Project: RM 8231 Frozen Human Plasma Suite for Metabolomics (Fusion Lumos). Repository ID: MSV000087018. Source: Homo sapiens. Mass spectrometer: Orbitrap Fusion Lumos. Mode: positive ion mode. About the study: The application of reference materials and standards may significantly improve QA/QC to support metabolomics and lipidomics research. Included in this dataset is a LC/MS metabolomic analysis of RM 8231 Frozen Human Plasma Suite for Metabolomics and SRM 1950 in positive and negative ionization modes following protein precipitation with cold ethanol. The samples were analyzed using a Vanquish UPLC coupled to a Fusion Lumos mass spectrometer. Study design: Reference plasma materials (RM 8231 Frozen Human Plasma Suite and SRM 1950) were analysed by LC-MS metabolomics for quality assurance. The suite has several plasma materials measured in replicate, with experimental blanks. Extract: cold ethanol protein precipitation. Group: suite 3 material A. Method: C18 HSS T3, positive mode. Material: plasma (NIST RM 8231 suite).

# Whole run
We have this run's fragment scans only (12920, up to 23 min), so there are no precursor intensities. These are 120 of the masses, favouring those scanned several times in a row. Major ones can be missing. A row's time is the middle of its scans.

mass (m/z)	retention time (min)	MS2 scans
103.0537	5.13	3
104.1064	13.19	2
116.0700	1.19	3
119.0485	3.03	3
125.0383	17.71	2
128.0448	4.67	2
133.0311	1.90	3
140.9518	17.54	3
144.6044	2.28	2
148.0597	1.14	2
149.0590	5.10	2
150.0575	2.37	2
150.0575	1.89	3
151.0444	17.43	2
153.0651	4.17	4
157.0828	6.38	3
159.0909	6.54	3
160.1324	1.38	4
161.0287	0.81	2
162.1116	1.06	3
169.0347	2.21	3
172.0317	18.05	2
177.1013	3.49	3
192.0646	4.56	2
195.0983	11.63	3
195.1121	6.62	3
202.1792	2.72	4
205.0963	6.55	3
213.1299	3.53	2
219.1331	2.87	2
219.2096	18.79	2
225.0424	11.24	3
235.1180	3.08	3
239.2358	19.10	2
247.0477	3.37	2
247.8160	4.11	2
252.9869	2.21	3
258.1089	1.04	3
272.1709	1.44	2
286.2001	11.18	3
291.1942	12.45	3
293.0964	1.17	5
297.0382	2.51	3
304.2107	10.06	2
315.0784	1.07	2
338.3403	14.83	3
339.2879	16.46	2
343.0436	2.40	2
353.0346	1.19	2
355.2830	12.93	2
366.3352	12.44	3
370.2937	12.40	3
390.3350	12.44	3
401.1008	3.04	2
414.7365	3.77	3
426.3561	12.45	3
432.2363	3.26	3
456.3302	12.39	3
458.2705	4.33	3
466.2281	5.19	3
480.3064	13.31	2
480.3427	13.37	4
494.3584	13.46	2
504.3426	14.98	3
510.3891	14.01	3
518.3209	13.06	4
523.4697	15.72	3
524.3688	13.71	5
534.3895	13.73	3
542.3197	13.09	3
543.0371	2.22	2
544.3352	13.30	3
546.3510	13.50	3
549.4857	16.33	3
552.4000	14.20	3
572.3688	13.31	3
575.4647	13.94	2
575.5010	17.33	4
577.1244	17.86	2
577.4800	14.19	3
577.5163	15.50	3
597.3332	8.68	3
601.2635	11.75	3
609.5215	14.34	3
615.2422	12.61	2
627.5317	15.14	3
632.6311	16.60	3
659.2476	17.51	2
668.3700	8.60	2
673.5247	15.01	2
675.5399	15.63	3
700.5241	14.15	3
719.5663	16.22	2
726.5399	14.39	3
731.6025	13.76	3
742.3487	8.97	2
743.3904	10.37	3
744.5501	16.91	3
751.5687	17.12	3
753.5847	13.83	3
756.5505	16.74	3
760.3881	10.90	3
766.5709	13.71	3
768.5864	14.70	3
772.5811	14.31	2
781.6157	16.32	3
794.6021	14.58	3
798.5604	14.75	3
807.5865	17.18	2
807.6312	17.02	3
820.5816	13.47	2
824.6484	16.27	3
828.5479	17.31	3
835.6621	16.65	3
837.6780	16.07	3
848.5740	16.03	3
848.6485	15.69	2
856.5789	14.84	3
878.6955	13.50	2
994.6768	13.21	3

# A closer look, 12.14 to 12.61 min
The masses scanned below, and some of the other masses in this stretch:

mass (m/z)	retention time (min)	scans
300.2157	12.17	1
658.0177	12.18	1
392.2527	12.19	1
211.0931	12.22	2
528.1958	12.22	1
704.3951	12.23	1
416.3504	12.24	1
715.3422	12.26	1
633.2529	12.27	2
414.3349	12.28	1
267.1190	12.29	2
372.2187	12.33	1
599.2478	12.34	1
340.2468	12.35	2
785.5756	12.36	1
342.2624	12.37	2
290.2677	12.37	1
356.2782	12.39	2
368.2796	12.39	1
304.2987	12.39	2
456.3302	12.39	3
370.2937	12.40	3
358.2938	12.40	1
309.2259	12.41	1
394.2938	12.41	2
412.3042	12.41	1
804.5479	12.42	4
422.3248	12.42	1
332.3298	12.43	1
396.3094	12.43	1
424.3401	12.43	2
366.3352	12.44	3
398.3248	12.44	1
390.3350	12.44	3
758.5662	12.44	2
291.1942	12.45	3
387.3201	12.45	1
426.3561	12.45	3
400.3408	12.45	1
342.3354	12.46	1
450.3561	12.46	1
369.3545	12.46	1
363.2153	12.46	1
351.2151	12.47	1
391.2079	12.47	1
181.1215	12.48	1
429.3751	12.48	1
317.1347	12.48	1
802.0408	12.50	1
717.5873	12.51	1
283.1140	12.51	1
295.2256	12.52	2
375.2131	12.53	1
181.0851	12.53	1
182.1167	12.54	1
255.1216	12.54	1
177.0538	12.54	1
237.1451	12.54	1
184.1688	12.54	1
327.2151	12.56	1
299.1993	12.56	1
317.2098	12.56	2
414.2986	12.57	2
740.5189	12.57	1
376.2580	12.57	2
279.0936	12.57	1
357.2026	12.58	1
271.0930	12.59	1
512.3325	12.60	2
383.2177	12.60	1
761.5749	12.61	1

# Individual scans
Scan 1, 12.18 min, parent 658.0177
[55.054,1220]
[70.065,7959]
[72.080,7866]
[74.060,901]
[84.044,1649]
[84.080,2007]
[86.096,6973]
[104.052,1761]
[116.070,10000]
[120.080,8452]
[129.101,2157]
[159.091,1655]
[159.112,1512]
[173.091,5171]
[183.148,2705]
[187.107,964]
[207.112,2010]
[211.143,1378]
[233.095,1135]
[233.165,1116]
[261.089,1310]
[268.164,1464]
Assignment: By mass alone: 173.091 C7H13N2O3+, 159.112 C7H15N2O2+, 159.091 C10H11N2+, 129.101 C6H13N2O+, 120.080 C8H10N+, 116.070 C5H10NO2+, 86.096 C5H12N+, 84.080 C5H10N+, 84.044 C4H6NO+, 74.060 C3H8NO+, 72.080 C4H10N+, 70.065 C4H8N+, 55.054 C4H7+.

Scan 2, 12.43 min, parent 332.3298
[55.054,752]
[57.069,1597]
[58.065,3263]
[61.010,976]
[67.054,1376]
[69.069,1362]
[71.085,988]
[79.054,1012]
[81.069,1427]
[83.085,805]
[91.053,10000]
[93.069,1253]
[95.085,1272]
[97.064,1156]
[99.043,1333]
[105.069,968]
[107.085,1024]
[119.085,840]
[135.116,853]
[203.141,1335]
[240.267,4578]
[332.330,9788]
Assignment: Benzyl-dimethyl-tetradecylammonium, CCCCCCCCCCCCCC[N+](C)(C)Cc1ccccc1 or a close isomer (C23H42N, [M]+).
Peak formulas, by exact mass:
m/z 55.054 C4H7+
m/z 57.069 C4H9+
m/z 58.065 C3H8N+
m/z 67.054 C5H7+
m/z 69.069 C5H9+
m/z 71.085 C5H11+
m/z 79.054 C6H7+
m/z 81.069 C6H9+
m/z 83.085 C6H11+
m/z 91.053 C7H7+
m/z 93.069 C7H9+
m/z 95.085 C7H11+
m/z 105.069 C8H9+
m/z 107.085 C8H11+
m/z 119.085 C9H11+
m/z 135.116 C10H15+
m/z 240.267 C16H34N+ loss of C7H8
m/z 332.330 C23H42N+ (precursor)

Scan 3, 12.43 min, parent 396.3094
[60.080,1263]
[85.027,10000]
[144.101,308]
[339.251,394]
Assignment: Composition C23H42NO4+; not identified further.
Peak formulas, by exact mass:
m/z 60.080 C3H10N+
m/z 85.027 C4H5O2+

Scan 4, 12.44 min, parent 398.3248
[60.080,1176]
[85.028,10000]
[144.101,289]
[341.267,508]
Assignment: Composition C23H44NO4+; not identified further. Class: Fatty Acyls.
Peak formulas, by exact mass:
m/z 60.080 C3H10N+
m/z 85.028 C4H5O2+

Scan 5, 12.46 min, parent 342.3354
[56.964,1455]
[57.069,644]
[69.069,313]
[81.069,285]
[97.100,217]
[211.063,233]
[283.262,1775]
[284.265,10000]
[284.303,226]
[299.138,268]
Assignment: Composition C21H44NO2+; not identified further. Some main peaks are unassigned, so the spectrum may be mixed.

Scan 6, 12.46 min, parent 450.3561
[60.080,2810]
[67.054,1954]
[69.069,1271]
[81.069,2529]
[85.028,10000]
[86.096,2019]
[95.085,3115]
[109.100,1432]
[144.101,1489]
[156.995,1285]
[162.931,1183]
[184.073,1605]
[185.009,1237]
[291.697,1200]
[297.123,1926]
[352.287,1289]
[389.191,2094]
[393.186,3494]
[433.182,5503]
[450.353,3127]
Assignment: Composition C27H48NO4+; not identified further.
Peak formulas, by exact mass:
m/z 60.080 C3H10N+
m/z 67.054 C5H7+
m/z 69.069 C5H9+
m/z 81.069 C6H9+
m/z 85.028 C4H5O2+
m/z 86.096 C5H12N+
m/z 95.085 C7H11+
m/z 109.100 C8H13+
m/z 144.101 C7H14NO2+
m/z 450.353 C27H48NO4+ (precursor)

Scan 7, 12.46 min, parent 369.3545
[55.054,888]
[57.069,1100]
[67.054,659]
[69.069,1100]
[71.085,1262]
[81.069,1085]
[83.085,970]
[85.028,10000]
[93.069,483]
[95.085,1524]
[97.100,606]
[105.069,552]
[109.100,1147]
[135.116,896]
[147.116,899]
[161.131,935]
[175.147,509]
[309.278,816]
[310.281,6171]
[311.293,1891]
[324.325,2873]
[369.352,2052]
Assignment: Ion C23H46NO2+, likely [M]+ of C23H46NO2; structure open. What was isolated is the M+1 isotope of that ion.

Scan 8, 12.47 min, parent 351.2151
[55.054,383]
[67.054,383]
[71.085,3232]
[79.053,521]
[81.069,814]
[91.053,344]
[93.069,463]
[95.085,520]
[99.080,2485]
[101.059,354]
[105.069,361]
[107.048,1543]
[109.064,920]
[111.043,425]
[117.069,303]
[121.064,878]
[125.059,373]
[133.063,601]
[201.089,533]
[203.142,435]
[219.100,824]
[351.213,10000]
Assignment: Composition C20H31O5+; not identified further.
Peak formulas, by exact mass:
m/z 55.054 C4H7+
m/z 67.054 C5H7+
m/z 71.085 C5H11+
m/z 79.053 C6H7+
m/z 81.069 C6H9+
m/z 91.053 C7H7+
m/z 93.069 C7H9+
m/z 95.085 C7H11+
m/z 99.080 C6H11O+
m/z 101.059 C5H9O2+
m/z 105.069 C8H9+
m/z 107.048 C7H7O+
m/z 109.064 C7H9O+
m/z 111.043 C6H7O2+
m/z 117.069 C9H9+
m/z 121.064 C8H9O+
m/z 125.059 C7H9O2+
m/z 133.063 C9H9O+
m/z 203.142 C14H19O+
m/z 219.100 C13H15O3+
m/z 351.213 C20H31O5+ (precursor)

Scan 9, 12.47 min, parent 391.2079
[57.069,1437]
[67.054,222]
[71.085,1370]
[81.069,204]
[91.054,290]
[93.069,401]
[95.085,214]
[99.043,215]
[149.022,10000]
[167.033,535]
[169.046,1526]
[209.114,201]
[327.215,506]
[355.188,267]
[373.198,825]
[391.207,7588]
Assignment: Ion C20H32NaO6+, likely [M+Na]+ of C20H32O6; structure open. A better scan would help confirm this.
Peak formulas, by exact mass:
m/z 57.069 C4H9+
m/z 71.085 C5H11+
m/z 93.069 C7H9+
m/z 149.022 C8H5O3+
m/z 167.033 C8H7O4+
m/z 169.046 C6H10NaO4+
m/z 327.215 C18H31O5+ loss of C2HNaO
m/z 391.207 C20H32NaO6+ (precursor)

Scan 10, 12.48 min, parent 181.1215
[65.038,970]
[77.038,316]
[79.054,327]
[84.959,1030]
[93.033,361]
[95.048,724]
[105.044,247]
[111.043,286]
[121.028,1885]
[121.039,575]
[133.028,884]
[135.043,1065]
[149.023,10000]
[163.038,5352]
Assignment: Composition C11H17O2+; not identified further. A better scan would help confirm this. Some main peaks are unassigned, so the spectrum may be mixed.

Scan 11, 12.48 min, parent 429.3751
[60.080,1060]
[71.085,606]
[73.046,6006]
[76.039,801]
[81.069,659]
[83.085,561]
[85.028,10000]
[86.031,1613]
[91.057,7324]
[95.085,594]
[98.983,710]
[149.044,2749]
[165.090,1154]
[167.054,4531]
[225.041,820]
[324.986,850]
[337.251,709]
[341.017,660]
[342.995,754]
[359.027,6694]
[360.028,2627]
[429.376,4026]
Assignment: By mass alone: 95.085 C7H11+, 85.028 C4H5O2+, 83.085 C6H11+, 81.069 C6H9+, 76.039 C2H6NO2+, 71.085 C5H11+, 60.080 C3H10N+.

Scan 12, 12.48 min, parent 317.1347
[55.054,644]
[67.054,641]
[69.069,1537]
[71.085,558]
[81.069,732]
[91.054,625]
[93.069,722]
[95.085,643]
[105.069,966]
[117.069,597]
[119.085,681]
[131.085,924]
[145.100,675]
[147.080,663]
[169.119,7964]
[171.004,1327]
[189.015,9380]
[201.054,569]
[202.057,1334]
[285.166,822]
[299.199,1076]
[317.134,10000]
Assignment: Tentatively Mono(2-ethyl-5-hydroxyhexyl)phthalate, CCC(CCC(C)O)COC(=O)c1ccccc1C(=O)O or a related isomer (C16H22O5, [M+Na]+). Class: Benzene and substituted derivatives.
Structure candidates for C16H22O5 [M+Na]+, most likely first:
Mono(2-ethyl-5-hydroxyhexyl)phthalate, CCC(CCC(C)O)COC(=O)c1ccccc1C(=O)O: 22%
something else: 78%
Peak formulas, by exact mass:
m/z 55.054 C4H7+
m/z 67.054 C5H7+
m/z 69.069 C5H9+
m/z 71.085 C5H11+
m/z 81.069 C6H9+
m/z 91.054 C7H7+
m/z 93.069 C7H9+
m/z 95.085 C7H11+
m/z 105.069 C8H9+
m/z 117.069 C9H9+
m/z 119.085 C9H11+
m/z 131.085 C10H11+
m/z 145.100 C11H13+
m/z 147.080 C10H11O+
m/z 169.119 C8H18NaO2+
m/z 189.015 C8H6NaO4+
m/z 317.134 C16H22NaO5+ (precursor)

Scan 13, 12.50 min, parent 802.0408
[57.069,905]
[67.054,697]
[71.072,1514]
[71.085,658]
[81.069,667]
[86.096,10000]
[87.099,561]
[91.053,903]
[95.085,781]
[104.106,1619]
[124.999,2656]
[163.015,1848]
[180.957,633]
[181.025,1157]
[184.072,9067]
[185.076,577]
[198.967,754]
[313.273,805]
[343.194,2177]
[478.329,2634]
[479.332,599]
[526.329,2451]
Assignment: By mass alone: 104.106 C5H14NO+, 95.085 C7H11+, 91.053 C7H7+, 86.096 C5H12N+, 81.069 C6H9+, 71.085 C5H11+, 67.054 C5H7+, 57.069 C4H9+.

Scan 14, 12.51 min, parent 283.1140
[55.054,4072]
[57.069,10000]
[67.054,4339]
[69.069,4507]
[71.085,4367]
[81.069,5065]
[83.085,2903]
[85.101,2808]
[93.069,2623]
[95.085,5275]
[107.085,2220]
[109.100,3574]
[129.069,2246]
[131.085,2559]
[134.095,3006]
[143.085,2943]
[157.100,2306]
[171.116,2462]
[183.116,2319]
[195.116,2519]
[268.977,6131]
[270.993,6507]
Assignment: Best ion formula, uncertain: C12H20NaO6+. This spectrum alone may not be enough to confirm it.
Peak formulas, by exact mass:
m/z 55.054 C4H7+
m/z 57.069 C4H9+
m/z 67.054 C5H7+
m/z 69.069 C5H9+
m/z 71.085 C5H11+
m/z 81.069 C6H9+
m/z 83.085 C6H11+
m/z 85.101 C6H13+
m/z 93.069 C7H9+
m/z 95.085 C7H11+
m/z 107.085 C8H11+
m/z 109.100 C8H13+
m/z 129.069 C10H9+
m/z 131.085 C10H11+
m/z 143.085 C11H11+

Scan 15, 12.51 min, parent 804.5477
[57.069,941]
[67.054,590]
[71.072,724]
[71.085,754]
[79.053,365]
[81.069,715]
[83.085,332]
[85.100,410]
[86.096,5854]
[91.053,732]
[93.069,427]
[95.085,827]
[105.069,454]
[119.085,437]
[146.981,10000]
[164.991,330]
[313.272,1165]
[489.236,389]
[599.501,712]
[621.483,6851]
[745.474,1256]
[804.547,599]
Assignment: Ion C44H80NNaO8P+, likely [M+Na]+ of C44H80NO8P; structure open. Class: Glycerophospholipids.
Peak formulas, by exact mass:
m/z 57.069 C4H9+
m/z 67.054 C5H7+
m/z 71.085 C5H11+
m/z 81.069 C6H9+
m/z 85.100 C6H13+
m/z 86.096 C5H12N+
m/z 91.053 C7H7+
m/z 93.069 C7H9+
m/z 95.085 C7H11+
m/z 105.069 C8H9+
m/z 119.085 C9H11+
m/z 146.981 C2H5NaO4P+
m/z 313.272 C19H37O3+
m/z 621.483 C41H65O4+
m/z 745.474 C41H71NaO8P+ loss of C3H9N
m/z 804.547 C44H80NNaO8P+ (precursor)

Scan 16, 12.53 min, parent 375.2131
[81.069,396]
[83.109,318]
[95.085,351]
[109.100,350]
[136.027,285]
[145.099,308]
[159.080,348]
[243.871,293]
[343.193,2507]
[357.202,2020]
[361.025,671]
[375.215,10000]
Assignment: Neutral losses: H2O to 357.202. By mass alone: 109.100 C8H13+, 95.085 C7H11+, 81.069 C6H9+.

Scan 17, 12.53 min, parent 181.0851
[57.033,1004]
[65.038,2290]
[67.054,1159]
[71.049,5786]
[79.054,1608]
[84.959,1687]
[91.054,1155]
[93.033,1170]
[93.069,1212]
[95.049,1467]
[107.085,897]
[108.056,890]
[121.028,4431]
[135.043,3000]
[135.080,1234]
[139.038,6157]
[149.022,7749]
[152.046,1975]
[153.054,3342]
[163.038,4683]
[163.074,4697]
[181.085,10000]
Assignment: Ion C10H13O3+, likely [M+H]+ of C10H12O3; structure open.
Peak formulas, by exact mass:
m/z 57.033 C3H5O+
m/z 65.038 C5H5+
m/z 67.054 C5H7+
m/z 71.049 C4H7O+
m/z 79.054 C6H7+
m/z 91.054 C7H7+ loss of C3H6O3
m/z 93.033 C6H5O+ loss of C4H8O2
m/z 93.069 C7H9+ loss of C3H4O3
m/z 95.049 C6H7O+ loss of C4H6O2
m/z 107.085 C8H11+ loss of C2H2O3
m/z 108.056 C7H8O+•
m/z 121.028 C7H5O2+ loss of C3H8O
m/z 135.043 C8H7O2+ loss of C2H6O
m/z 135.080 C9H11O+ loss of CH2O2
m/z 139.038 C7H7O3+ loss of C3H6
m/z 152.046 C8H8O3+•
m/z 153.054 C8H9O3+ loss of C2H4
m/z 163.074 C10H11O2+ loss of H2O
m/z 181.085 C10H13O3+ (precursor)

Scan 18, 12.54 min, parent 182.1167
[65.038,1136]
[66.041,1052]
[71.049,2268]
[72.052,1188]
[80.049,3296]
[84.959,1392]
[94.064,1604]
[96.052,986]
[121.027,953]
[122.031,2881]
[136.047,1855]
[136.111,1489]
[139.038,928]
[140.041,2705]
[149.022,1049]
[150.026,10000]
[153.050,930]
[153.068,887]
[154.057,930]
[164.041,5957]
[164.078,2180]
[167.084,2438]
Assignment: Ion C10H16NO2+, likely [M+H]+ of C10H15NO2; structure open. Some main peaks are unassigned, so the spectrum may be mixed.

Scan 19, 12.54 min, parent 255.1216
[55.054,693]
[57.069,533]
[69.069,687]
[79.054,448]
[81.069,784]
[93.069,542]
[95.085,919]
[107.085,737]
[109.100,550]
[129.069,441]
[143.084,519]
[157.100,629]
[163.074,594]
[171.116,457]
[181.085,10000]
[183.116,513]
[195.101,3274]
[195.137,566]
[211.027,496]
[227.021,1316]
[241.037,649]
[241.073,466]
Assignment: Composition C13H19O5+; not identified further.
Peak formulas, by exact mass:
m/z 55.054 C4H7+
m/z 57.069 C4H9+
m/z 69.069 C5H9+
m/z 79.054 C6H7+
m/z 81.069 C6H9+
m/z 93.069 C7H9+
m/z 95.085 C7H11+
m/z 107.085 C8H11+
m/z 109.100 C8H13+
m/z 129.069 C10H9+
m/z 143.084 C11H11+
m/z 157.100 C12H13+
m/z 163.074 C10H11O2+ loss of C3H8O3
m/z 181.085 C10H13O3+ loss of C3H6O2
m/z 195.101 C11H15O3+ loss of C2H4O2

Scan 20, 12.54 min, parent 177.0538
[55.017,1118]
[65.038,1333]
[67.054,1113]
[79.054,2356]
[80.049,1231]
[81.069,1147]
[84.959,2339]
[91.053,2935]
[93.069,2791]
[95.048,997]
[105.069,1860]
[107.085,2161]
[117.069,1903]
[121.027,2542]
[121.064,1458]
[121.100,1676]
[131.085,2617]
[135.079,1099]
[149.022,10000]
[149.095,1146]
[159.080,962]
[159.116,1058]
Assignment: Composition C10H9O3+; not identified further. Possibly formed in the source.
Peak formulas, by exact mass:
m/z 55.017 C3H3O+
m/z 65.038 C5H5+
m/z 79.054 C6H7+ loss of C4H2O3
m/z 91.053 C7H7+ loss of C3H2O3
m/z 93.069 C7H9+ loss of C3O3
m/z 95.048 C6H7O+ loss of C4H2O2
m/z 105.069 C8H9+ loss of C2O3
m/z 121.027 C7H5O2+ loss of C3H4O
m/z 121.064 C8H9O+ loss of C2O2
m/z 149.022 C8H5O3+ loss of C2H4

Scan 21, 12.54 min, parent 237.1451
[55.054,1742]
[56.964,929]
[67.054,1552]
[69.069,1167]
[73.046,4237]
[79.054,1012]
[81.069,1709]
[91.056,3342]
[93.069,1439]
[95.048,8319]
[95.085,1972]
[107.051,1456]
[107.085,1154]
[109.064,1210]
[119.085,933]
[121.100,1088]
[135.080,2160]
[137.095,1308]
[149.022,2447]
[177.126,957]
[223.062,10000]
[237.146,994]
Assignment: Reads as siloxane background ion. A better scan would help confirm this.

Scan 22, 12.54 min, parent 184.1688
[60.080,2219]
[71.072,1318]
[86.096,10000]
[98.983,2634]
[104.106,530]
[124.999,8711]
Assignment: Best ion formula, uncertain: C11H22NO+.
Peak formulas, by exact mass:
m/z 60.080 C3H10N+
m/z 86.096 C5H12N+ loss of C6H10O
m/z 104.106 C5H14NO+ loss of C6H8

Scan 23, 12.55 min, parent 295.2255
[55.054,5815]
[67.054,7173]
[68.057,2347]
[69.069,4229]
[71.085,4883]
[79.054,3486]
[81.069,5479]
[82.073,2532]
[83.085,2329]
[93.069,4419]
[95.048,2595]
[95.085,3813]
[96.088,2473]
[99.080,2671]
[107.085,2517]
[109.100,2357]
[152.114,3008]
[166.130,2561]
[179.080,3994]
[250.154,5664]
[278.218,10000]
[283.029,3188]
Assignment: Ion C18H31O3+, likely [M+H]+ of C18H30O3; structure open.
Peak formulas, by exact mass:
m/z 55.054 C4H7+
m/z 67.054 C5H7+
m/z 69.069 C5H9+
m/z 71.085 C5H11+
m/z 79.054 C6H7+
m/z 81.069 C6H9+
m/z 83.085 C6H11+
m/z 93.069 C7H9+
m/z 95.048 C6H7O+
m/z 95.085 C7H11+
m/z 99.080 C6H11O+
m/z 107.085 C8H11+
m/z 109.100 C8H13+

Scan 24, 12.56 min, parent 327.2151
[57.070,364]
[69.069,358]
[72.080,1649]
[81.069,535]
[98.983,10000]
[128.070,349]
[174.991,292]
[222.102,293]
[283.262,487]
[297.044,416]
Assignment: Composition C18H31O5+; not identified further. A better scan would help confirm this. Some main peaks are unassigned, so the spectrum may be mixed.

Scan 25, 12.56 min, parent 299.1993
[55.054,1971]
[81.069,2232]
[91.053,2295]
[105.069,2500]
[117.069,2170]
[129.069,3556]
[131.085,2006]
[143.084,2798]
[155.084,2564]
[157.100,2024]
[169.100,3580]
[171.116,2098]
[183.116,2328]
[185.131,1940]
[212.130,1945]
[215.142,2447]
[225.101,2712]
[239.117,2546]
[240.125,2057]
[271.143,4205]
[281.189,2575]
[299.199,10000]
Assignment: Composition C20H27O2+; not identified further.
Peak formulas, by exact mass:
m/z 55.054 C4H7+
m/z 81.069 C6H9+
m/z 91.053 C7H7+
m/z 105.069 C8H9+
m/z 117.069 C9H9+
m/z 129.069 C10H9+
m/z 131.085 C10H11+
m/z 143.084 C11H11+
m/z 155.084 C12H11+
m/z 157.100 C12H13+
m/z 169.100 C13H13+
m/z 171.116 C13H15+
m/z 183.116 C14H15+
m/z 185.131 C14H17+
m/z 215.142 C15H19O+ loss of C5H8O
m/z 299.199 C20H27O2+ (precursor)

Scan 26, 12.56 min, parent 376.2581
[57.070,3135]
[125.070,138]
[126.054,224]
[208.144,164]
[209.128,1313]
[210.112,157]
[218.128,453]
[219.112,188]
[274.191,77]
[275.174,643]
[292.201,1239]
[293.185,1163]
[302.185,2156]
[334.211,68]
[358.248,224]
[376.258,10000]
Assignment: [M+H]+ of C21H33N3O3, probably CC(C)(C)C(=O)Nc1cc(NC(=O)C(C)(C)C)cc(NC(=O)C(C)(C)C)c1. Class: Benzene and substituted derivatives.
Structure candidates for C21H33N3O3 [M+H]+, most likely first:
CC(C)(C)C(=O)Nc1cc(NC(=O)C(C)(C)C)cc(NC(=O)C(C)(C)C)c1: 75%
something else: 25%
Peak formulas, by exact mass:
m/z 57.070 C4H9+ (*C(C)(C)C)
m/z 125.070 C6H9N2O+
m/z 126.054 C6H8NO2+
m/z 208.144 C11H18N3O+
m/z 209.128 C11H17N2O2+
m/z 210.112 C11H16NO3+
m/z 218.128 C12H16N3O+
m/z 219.112 C12H15N2O2+
m/z 292.201 C18H28O3+•
m/z 376.258 C21H34N3O3+ (precursor)

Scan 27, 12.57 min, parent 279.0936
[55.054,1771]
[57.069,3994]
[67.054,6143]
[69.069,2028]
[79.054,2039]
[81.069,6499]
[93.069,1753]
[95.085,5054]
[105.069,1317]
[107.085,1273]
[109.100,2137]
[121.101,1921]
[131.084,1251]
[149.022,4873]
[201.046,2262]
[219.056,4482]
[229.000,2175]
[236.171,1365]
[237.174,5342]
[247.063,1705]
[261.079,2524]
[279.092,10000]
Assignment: Best ion formula, uncertain: C18H16OP+.

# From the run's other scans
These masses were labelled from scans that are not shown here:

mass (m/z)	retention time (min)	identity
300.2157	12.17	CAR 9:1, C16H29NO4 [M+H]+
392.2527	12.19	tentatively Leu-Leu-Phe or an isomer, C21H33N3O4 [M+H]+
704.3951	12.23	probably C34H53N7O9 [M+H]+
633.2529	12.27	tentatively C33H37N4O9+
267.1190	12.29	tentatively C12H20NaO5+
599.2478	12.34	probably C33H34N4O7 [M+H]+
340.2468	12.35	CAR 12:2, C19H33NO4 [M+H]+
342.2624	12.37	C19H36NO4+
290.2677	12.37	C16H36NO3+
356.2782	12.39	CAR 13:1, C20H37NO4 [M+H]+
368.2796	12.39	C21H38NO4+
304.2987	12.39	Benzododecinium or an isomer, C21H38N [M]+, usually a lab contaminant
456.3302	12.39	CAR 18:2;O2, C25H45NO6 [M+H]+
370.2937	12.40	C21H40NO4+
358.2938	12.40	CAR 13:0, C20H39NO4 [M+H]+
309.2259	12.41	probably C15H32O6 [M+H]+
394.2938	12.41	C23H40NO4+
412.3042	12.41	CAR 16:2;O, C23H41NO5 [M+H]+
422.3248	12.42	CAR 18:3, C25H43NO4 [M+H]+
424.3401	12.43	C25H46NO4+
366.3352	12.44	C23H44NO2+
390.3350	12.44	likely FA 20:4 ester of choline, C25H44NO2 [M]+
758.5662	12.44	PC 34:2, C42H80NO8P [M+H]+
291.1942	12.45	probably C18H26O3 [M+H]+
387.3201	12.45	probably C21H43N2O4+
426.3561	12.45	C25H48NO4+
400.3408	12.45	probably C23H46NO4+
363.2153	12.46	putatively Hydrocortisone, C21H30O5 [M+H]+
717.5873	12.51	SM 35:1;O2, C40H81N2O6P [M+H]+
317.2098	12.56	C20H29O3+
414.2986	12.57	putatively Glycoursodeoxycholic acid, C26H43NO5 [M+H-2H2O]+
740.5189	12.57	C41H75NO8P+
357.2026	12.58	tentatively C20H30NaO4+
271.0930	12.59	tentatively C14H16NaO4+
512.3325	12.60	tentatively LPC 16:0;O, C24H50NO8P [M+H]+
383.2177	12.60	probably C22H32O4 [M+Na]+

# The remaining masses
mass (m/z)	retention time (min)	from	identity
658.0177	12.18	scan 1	unknown
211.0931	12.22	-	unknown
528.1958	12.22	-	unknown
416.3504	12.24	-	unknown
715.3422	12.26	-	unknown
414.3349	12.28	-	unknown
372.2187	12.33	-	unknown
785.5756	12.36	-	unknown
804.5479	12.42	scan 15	probably C44H80NO8P [M+Na]+
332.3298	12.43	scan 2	Benzyl-dimethyl-tetradecylammonium or an isomer, C23H42N [M]+, usually a lab contaminant
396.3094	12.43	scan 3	C23H42NO4+
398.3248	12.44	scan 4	C23H44NO4+
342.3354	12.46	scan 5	probably C21H44NO2+ (the spectrum may be mixed)
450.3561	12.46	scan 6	C27H48NO4+
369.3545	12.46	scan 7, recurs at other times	perhaps an isotope peak of C23H46NO2+ (perhaps background, or a peak's tail)
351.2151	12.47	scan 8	C20H31O5+
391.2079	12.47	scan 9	probably C20H32O6 [M+Na]+
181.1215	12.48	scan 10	probably C11H17O2+ (the spectrum may be mixed)
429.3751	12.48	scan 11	unknown
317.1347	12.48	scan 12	tentatively Mono(2-ethyl-5-hydroxyhexyl)phthalate or an isomer, C16H22O5 [M+Na]+, usually a lab contaminant
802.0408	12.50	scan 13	unknown
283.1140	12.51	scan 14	tentatively C12H20NaO6+
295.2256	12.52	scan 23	probably C18H30O3 [M+H]+
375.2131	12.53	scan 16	unknown
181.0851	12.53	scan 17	probably C10H12O3 [M+H]+
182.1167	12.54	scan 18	probably C10H15NO2 [M+H]+ (the spectrum may be mixed)
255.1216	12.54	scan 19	C13H19O5+
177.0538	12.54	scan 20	C10H9O3+
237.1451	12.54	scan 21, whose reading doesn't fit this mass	unknown
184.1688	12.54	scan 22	tentatively C11H22NO+
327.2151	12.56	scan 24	probably C18H31O5+ (the spectrum may be mixed)
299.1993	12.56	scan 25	C20H27O2+
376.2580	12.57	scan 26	likely CC(C)(C)C(=O)Nc1cc(NC(=O)C(C)(C)C)cc(NC(=O)C(C)(C)C)c1, C21H33N3O3 [M+H]+, usually a lab contaminant
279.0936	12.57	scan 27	tentatively C18H16OP+
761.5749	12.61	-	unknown